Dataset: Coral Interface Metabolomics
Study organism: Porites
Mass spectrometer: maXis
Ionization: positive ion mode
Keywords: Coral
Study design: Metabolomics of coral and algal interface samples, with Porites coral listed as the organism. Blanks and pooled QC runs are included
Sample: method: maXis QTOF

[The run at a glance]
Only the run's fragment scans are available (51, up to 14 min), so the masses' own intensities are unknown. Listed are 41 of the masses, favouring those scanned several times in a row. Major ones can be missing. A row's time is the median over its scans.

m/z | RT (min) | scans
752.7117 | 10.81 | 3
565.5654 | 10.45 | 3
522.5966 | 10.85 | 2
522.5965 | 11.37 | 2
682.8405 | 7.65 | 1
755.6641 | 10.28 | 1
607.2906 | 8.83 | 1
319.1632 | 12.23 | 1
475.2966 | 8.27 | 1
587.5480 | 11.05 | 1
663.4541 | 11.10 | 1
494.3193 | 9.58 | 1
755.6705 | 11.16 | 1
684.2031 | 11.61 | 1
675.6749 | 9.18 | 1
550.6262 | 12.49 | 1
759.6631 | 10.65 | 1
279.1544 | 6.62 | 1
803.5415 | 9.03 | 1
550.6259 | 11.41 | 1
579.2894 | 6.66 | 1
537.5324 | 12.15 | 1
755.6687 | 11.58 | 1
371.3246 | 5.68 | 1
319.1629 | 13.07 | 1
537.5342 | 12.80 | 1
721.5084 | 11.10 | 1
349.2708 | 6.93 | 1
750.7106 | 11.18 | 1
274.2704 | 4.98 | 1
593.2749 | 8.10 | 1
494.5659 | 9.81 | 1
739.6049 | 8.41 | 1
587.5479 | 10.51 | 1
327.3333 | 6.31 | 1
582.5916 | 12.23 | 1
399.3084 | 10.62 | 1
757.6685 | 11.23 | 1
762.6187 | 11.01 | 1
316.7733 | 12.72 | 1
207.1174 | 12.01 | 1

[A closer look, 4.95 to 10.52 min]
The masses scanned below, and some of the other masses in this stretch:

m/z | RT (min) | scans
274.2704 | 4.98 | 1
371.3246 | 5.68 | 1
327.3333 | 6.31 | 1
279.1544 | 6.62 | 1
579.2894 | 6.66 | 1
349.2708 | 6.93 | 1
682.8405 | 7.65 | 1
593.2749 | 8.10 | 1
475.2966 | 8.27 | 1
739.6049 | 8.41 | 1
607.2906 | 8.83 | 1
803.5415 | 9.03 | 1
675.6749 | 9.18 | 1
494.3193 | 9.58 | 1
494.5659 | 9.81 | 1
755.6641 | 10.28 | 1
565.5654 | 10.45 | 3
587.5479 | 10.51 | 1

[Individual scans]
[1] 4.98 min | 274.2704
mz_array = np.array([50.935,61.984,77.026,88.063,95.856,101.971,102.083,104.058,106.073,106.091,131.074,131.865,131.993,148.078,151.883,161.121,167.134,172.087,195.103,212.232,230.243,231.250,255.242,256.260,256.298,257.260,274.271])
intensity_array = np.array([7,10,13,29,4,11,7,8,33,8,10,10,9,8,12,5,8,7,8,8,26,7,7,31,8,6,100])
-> Precursor loses H2O to 256.260.

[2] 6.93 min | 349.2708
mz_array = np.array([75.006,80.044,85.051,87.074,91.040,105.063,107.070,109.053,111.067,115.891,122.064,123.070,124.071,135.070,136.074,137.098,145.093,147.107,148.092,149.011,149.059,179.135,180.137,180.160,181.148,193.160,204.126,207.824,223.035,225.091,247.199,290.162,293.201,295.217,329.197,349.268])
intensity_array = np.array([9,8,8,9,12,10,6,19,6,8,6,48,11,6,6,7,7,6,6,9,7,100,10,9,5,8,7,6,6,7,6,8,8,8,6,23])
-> By mass alone: 107.070 C4H11O3+.

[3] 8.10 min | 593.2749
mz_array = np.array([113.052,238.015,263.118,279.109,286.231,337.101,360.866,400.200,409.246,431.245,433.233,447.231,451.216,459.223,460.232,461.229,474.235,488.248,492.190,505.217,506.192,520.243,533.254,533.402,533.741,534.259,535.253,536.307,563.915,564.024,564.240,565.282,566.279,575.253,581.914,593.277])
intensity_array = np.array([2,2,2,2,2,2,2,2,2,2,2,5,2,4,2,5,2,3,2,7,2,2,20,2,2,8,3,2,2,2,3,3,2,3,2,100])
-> Precursor loses CO to 565.282, C2H4O2 to 533.254.

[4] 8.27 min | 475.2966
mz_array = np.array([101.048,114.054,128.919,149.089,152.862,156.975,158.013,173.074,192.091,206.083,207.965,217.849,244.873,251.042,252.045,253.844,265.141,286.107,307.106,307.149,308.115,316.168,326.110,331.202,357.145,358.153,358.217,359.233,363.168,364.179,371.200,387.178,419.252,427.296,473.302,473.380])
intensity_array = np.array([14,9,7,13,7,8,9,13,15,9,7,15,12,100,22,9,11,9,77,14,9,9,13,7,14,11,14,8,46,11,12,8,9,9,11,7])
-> Tentative composition C30H39N2O3+. Another ion of the same compound would help confirm this.

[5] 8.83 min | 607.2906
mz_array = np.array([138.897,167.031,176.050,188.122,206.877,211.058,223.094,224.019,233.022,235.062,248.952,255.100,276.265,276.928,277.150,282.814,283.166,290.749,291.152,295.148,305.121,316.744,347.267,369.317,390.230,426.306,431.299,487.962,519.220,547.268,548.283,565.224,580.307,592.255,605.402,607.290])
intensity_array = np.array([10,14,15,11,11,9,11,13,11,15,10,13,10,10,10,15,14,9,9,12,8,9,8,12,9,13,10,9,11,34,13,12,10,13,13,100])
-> Tentative composition C30H48NaO9S+. This scan alone may not settle the call.

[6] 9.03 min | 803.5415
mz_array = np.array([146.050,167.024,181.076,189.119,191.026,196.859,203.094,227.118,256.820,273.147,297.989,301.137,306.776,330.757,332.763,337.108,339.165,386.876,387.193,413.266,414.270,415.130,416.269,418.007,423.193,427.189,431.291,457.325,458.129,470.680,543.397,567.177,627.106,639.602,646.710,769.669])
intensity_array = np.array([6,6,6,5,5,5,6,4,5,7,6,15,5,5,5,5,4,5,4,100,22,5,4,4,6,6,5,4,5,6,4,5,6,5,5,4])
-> Tentative composition C48H76NaO8+. (p = 0.81). Likely class: Steroids and steroid derivatives.
Fragment ions:
273.147 C15H22NaO3+
337.108 C20H17O5+
387.193 C24H28NaO3+
413.266 C24H38NaO4+
431.291 C28H40NaO2+

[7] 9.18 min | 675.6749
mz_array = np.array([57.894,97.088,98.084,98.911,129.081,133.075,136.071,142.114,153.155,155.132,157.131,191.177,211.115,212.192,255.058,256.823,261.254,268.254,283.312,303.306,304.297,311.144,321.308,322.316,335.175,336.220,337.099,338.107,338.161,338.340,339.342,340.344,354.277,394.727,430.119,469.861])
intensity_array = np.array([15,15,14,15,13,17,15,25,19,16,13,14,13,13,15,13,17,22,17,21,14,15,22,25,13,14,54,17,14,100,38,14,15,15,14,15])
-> Tentative composition C44H87N2O2+. Much of the strong signal is not assigned to this ion.

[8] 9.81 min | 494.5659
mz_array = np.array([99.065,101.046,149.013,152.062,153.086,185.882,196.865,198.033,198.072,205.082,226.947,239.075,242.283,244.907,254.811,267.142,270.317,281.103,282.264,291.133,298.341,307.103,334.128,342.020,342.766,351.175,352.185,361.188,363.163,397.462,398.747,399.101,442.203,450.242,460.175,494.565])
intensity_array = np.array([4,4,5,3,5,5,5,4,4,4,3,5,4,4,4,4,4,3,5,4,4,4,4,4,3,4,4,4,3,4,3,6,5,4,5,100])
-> Tentative composition C34H72N+.

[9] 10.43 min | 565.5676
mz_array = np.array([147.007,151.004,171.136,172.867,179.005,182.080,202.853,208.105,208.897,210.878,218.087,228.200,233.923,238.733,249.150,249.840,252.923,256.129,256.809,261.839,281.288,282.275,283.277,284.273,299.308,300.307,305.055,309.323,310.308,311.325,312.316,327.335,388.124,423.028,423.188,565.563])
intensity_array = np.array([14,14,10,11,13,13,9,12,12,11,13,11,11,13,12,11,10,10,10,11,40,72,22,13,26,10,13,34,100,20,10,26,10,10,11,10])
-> Composition C36H73N2O2+; not identified further. This scan alone may not settle the call. Much of the strong signal is not assigned to this ion.

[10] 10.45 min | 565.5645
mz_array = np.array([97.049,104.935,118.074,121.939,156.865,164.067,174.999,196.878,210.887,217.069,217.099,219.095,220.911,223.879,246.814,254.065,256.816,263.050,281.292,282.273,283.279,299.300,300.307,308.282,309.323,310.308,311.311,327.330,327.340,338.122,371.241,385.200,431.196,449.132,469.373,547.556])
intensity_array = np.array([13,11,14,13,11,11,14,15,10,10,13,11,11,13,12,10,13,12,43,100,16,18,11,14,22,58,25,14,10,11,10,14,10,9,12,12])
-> Tentative composition C36H73N2O2+. Much of the strong signal is not assigned to this ion.

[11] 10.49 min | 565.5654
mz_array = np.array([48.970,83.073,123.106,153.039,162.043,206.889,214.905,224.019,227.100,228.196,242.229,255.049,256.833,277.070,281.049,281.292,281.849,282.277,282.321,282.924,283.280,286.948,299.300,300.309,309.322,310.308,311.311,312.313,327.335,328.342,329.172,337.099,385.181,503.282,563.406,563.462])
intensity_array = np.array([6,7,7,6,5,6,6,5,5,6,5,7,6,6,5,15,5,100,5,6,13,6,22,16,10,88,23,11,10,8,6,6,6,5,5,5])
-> Composition C36H73N2O2+; not identified further. This scan alone may not settle the call.

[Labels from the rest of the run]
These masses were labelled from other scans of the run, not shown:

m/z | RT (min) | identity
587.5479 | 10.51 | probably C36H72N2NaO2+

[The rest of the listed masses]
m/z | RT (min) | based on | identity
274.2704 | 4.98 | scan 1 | no label
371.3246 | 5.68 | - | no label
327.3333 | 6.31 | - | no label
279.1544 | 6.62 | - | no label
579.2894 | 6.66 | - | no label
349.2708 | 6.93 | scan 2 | no label
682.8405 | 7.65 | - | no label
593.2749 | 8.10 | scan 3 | no label
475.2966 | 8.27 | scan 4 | tentatively C30H39N2O3+
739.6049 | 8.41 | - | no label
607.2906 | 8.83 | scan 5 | tentatively C30H48NaO9S+
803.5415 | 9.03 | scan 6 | tentatively C48H76NaO8+
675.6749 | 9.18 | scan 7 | tentatively C44H87N2O2+ (the spectrum may be mixed)
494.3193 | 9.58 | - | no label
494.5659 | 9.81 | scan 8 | tentatively C34H72N+
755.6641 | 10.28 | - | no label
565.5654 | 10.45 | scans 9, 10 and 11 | probably C36H73N2O2+ (the spectrum may be mixed)